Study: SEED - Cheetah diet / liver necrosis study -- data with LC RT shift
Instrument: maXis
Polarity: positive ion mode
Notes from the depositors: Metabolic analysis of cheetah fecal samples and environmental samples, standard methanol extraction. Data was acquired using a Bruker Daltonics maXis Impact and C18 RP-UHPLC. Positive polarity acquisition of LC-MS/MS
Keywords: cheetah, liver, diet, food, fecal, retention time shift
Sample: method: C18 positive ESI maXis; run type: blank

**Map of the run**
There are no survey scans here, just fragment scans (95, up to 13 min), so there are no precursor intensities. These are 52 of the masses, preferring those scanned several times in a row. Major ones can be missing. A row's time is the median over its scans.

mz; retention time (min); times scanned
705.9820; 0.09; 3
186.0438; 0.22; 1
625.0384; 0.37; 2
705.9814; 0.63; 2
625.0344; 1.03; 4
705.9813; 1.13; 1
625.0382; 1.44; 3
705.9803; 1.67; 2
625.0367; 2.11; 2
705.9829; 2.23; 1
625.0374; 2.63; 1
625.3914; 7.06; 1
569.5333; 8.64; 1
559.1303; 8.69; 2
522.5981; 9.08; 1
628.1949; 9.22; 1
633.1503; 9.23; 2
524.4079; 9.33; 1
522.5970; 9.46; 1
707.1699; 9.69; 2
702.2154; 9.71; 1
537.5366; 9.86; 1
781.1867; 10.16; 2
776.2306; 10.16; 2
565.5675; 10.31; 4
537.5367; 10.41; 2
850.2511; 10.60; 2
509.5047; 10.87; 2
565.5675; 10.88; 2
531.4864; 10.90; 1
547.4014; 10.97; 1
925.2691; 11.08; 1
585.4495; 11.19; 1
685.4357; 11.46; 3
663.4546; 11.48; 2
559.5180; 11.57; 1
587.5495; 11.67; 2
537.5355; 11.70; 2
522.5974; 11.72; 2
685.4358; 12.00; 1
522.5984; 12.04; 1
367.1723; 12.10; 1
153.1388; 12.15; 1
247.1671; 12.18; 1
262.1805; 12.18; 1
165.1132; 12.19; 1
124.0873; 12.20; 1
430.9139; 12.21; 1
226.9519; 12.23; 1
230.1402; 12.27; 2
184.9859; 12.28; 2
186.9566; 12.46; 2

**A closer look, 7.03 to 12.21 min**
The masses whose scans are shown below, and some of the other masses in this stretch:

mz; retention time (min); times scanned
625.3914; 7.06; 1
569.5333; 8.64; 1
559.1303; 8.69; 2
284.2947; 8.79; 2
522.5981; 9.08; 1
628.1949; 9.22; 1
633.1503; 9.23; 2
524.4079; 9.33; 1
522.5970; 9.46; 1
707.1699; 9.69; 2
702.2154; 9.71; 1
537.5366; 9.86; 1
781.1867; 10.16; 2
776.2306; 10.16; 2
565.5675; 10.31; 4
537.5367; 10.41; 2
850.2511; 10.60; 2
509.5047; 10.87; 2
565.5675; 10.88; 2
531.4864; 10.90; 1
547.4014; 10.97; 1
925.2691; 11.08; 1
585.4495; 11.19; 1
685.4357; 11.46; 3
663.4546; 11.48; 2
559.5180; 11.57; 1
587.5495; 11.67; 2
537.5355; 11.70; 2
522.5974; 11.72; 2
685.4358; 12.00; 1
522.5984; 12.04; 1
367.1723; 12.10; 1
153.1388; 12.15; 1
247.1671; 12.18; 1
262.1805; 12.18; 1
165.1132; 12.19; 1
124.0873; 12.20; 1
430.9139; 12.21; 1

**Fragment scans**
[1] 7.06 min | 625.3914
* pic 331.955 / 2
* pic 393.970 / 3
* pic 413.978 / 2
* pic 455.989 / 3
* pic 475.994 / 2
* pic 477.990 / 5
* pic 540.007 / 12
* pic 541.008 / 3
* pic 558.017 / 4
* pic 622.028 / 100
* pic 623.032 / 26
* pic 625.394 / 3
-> Ion formula probably C34H57O10+. This spectrum alone may not be enough to confirm it. Some main peaks are unassigned, so the spectrum may be mixed.

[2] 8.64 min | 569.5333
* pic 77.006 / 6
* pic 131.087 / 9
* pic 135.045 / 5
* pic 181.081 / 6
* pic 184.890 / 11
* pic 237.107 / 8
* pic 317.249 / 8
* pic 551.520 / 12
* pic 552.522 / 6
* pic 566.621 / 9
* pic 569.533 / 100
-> Likely inorganic or metal-containing ion. This scan alone may not settle the call.

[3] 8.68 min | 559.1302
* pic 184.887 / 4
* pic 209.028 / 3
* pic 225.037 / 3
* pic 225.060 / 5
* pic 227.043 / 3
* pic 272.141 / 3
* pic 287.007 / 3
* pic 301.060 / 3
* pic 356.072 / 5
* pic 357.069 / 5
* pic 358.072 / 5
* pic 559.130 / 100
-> Likely siloxane background ion. This scan alone may not settle the call.

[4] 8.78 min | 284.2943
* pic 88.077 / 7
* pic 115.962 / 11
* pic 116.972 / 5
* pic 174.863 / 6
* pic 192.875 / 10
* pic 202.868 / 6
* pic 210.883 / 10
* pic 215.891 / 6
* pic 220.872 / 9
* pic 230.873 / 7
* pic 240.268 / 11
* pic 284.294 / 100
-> Likely inorganic or metal-containing ion.

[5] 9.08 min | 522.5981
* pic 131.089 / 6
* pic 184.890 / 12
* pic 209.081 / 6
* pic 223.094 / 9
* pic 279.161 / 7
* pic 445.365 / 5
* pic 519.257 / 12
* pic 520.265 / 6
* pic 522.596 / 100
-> Ion formula probably C36H76N+.

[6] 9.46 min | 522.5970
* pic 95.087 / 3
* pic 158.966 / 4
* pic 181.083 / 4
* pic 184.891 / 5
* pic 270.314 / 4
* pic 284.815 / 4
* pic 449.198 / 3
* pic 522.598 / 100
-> Ion formula probably C36H76N+.

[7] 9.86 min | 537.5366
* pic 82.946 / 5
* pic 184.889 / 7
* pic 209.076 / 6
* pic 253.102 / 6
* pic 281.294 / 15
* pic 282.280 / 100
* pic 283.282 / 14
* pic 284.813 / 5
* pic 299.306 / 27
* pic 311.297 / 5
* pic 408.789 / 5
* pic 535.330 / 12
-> Peaks explained: 299.306 C18H39N2O+, 282.280 C18H36NO+, 281.294 C18H37N2+. Tentatively N-[2-(hexadecanoylamino)ethyl]hexadecanamide, CCCCCCCCCCCCCCCC(=O)NCCNC(=O)CCCCCCCCCCCCCCC or a related isomer (C34H68N2O2, [M+H]+). Likely class: Fatty Acyls.

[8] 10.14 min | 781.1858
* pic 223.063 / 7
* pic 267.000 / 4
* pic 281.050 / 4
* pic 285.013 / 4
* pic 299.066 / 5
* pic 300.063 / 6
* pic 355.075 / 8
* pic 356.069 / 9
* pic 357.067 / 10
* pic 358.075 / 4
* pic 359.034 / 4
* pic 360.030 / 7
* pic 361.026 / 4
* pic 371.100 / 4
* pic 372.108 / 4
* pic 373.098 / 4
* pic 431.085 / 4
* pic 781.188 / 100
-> Likely siloxane background ion.

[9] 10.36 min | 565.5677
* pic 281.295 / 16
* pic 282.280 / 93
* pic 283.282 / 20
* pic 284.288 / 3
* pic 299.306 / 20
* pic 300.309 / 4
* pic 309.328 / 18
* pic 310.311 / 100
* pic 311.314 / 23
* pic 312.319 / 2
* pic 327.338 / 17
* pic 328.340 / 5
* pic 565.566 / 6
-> Assigned ions: 327.338 C20H43N2O+, 310.311 C20H40NO+, 309.328 C20H41N2+, 299.306 C18H39N2O+, 282.280 C18H36NO+, 281.295 C18H37N2+. [M+H]+ of C36H72N2O2; probably N-[2-(hexadecanoylamino)ethyl]octadecanamide, CCCCCCCCCCCCCCCCCC(=O)NCCNC(=O)CCCCCCCCCCCCCCC or a near isomer. Likely class: Fatty Acyls.

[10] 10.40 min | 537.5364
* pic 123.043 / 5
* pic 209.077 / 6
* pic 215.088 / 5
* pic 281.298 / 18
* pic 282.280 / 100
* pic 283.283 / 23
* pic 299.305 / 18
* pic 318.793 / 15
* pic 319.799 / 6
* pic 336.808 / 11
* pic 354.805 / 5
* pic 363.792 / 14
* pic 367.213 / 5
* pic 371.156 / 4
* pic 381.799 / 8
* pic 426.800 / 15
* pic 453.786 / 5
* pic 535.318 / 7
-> Tentatively N-[2-(hexadecanoylamino)ethyl]hexadecanamide, CCCCCCCCCCCCCCCC(=O)NCCNC(=O)CCCCCCCCCCCCCCC or a related isomer (C34H68N2O2, [M+H]+). This scan alone may not settle the call.

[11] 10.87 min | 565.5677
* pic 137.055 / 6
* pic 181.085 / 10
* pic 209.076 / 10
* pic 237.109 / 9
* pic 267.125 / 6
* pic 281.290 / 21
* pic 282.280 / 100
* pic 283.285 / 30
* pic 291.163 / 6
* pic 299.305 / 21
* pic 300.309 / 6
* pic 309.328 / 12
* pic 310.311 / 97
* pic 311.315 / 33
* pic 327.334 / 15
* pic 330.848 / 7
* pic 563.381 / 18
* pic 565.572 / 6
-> [M+H]+ of C36H72N2O2; probably N-[2-(hexadecanoylamino)ethyl]octadecanamide, CCCCCCCCCCCCCCCCCC(=O)NCCNC(=O)CCCCCCCCCCCCCCC or a near isomer. This scan alone may not settle the call.

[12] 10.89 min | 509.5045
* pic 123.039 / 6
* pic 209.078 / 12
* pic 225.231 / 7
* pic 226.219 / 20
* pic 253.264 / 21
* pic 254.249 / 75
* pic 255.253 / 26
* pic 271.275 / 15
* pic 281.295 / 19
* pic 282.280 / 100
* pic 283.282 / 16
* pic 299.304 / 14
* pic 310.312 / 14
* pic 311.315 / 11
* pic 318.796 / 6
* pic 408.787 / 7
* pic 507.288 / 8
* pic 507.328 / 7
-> Tentatively N-[2-(tetradecanoylamino)ethyl]hexadecanamide, CCCCCCCCCCCCCCCC(=O)NCCNC(=O)CCCCCCCCCCCCC or a related isomer (C32H64N2O2, [M+H]+). This scan alone may not settle the call.

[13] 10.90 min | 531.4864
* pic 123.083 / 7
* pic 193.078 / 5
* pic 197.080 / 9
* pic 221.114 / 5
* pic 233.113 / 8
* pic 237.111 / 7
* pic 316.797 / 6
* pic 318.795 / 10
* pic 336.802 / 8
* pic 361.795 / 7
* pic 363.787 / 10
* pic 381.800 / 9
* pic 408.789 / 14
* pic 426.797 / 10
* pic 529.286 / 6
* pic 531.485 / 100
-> Appears at about the same time as scan 12, and together they fit one molecule, C32H64N2O2, as [M+H]+ there and [M+Na]+ here. So this ion is probably C32H64N2NaO2+.

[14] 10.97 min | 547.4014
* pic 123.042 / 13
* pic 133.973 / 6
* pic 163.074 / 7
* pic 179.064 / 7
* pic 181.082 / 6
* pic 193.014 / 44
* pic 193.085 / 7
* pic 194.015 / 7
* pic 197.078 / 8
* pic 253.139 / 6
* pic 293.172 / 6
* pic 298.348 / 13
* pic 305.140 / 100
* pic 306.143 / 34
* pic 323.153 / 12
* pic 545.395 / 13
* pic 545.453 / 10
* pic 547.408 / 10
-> Composition C33H55O6+; not identified further. This scan alone may not settle the call.

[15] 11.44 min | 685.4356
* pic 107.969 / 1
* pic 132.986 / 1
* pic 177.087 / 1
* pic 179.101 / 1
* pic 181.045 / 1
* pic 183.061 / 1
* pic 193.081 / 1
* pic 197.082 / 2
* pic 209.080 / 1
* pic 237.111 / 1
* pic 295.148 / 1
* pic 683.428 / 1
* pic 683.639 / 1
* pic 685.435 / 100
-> Ion formula probably C42H63NaO4P+. This scan alone may not settle the call.

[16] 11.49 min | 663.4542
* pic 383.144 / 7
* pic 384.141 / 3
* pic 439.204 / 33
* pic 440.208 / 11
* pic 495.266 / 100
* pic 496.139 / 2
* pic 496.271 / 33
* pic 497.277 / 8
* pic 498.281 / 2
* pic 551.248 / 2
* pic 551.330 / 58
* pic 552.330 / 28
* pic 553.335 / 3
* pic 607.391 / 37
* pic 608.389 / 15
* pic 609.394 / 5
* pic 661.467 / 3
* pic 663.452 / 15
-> Losses: C4H8 (butene) to 607.391. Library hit: Tris(2,4-di-tert-butylphenyl)phosphate; C42H63O4P; [M+H]+; CC(C)(C)c1ccc(OP(=O)(Oc2ccc(C(C)(C)C)cc2C(C)(C)C)Oc2ccc(C(C)(C)C)cc2C(C)(C)C)c(C(C)(C)C)c1.

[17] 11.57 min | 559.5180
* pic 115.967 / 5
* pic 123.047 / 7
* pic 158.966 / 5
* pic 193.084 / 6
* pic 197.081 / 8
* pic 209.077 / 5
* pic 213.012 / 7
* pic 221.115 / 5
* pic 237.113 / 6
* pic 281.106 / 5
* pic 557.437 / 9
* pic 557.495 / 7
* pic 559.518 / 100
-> Composition C34H68N2NaO2+; not identified further. This ion alone may not settle the call.

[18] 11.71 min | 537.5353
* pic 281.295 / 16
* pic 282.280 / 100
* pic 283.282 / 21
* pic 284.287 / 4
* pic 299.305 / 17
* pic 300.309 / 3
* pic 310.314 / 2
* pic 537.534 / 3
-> Assigned ions: 299.305 C18H39N2O+, 282.280 C18H36NO+, 281.295 C18H37N2+. Tentatively N-[2-(hexadecanoylamino)ethyl]hexadecanamide, CCCCCCCCCCCCCCCC(=O)NCCNC(=O)CCCCCCCCCCCCCCC or a related isomer (C34H68N2O2, [M+H]+).

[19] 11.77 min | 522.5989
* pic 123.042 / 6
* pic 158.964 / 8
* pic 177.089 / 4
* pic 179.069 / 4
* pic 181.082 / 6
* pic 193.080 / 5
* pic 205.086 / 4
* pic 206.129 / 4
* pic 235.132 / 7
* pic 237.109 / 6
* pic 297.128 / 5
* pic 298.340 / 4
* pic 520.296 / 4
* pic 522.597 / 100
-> Ion formula probably C36H76N+. This scan alone may not settle the call.

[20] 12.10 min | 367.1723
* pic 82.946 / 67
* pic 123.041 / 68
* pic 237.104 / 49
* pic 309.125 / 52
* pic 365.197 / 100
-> Ion formula probably C17H28NaO7+. This scan alone may not settle the call. Some main peaks are unassigned, so the spectrum may be mixed.

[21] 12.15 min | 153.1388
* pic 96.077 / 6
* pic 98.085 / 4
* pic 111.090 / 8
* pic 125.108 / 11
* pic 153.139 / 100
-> Precursor loses C2H4 to 125.108. Composition C9H17N2+; not identified further. This scan alone may not settle the call.

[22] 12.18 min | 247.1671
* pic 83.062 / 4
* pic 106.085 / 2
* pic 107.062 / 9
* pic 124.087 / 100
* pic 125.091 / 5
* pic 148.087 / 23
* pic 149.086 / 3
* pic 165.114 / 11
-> Peaks explained: 148.087 C8H10N3+, 124.087 C6H10N3+. Ion formula probably C12H19N6+.

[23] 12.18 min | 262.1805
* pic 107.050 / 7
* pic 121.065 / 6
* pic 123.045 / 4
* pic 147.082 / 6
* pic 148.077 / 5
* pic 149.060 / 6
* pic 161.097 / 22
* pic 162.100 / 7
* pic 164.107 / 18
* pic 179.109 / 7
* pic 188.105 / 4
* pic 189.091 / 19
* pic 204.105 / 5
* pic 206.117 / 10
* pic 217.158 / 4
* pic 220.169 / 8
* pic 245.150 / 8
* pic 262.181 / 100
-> Precursor loses C2H2O to 220.169, C4H8 to 206.117. Composition C16H24NO2+; not identified further. This scan alone may not settle the call.

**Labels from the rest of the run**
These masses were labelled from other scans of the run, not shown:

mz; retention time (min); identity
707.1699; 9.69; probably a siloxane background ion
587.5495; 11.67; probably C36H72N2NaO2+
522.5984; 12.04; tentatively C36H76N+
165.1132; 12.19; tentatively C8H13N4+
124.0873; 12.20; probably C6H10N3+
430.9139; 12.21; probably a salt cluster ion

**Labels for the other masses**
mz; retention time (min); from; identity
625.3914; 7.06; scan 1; tentatively C34H57O10+ (the spectrum may be mixed)
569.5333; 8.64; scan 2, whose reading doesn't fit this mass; unknown
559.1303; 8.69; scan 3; probably a siloxane background ion
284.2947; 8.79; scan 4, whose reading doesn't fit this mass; unknown
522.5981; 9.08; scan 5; tentatively C36H76N+
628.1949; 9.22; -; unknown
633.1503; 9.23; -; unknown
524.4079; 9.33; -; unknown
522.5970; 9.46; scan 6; tentatively C36H76N+
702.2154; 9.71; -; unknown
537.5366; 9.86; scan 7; tentatively N-[2-(hexadecanoylamino)ethyl]hexadecanamide or an isomer, C34H68N2O2 [M+H]+, usually a lab contaminant
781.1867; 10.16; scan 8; probably a siloxane background ion
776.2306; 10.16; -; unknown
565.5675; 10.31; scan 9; likely N-[2-(hexadecanoylamino)ethyl]octadecanamide or an isomer, C36H72N2O2 [M+H]+, usually a lab contaminant
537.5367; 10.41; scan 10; tentatively N-[2-(hexadecanoylamino)ethyl]hexadecanamide or an isomer, C34H68N2O2 [M+H]+, usually a lab contaminant
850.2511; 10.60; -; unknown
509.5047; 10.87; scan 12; tentatively N-[2-(tetradecanoylamino)ethyl]hexadecanamide or an isomer, C32H64N2O2 [M+H]+, usually a lab contaminant
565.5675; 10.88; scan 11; likely N-[2-(hexadecanoylamino)ethyl]octadecanamide or an isomer, C36H72N2O2 [M+H]+, usually a lab contaminant
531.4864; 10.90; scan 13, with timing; probably [M+Na]+ of the molecule that gives 509.5047 (C32H64N2O2), usually a lab contaminant
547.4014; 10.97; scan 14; probably C33H55O6+
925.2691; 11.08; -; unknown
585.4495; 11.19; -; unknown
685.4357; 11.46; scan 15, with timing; probably [M+Na]+ of the molecule that gives 663.4546 (putatively Tris(2,4-di-tert-butylphenyl)phosphate), usually a lab contaminant
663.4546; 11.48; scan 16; putatively Tris(2,4-di-tert-butylphenyl)phosphate, C42H63O4P [M+H]+, usually a lab contaminant
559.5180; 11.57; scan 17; probably C34H68N2NaO2+
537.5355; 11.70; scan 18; tentatively N-[2-(hexadecanoylamino)ethyl]hexadecanamide or an isomer, C34H68N2O2 [M+H]+, usually a lab contaminant
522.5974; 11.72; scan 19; tentatively C36H76N+
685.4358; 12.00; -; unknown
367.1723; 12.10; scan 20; tentatively C17H28NaO7+ (the spectrum may be mixed)
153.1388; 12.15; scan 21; probably C9H17N2+
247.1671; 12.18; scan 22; tentatively C12H19N6+
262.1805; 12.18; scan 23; probably C16H24NO2+

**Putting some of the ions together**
- At 10.87 min, 2 masses probably come from one molecule, tentatively N-[2-(tetradecanoylamino)ethyl]hexadecanamide or an isomer (C32H64N2O2), usually a lab contaminant: 509.5047 [M+H]+ and 531.4864 [M+Na]+.
- At 11.48 min, 2 masses probably come from one molecule, putatively Tris(2,4-di-tert-butylphenyl)phosphate (C42H63O4P), usually a lab contaminant: 663.4546 [M+H]+ and 685.4357 [M+Na]+.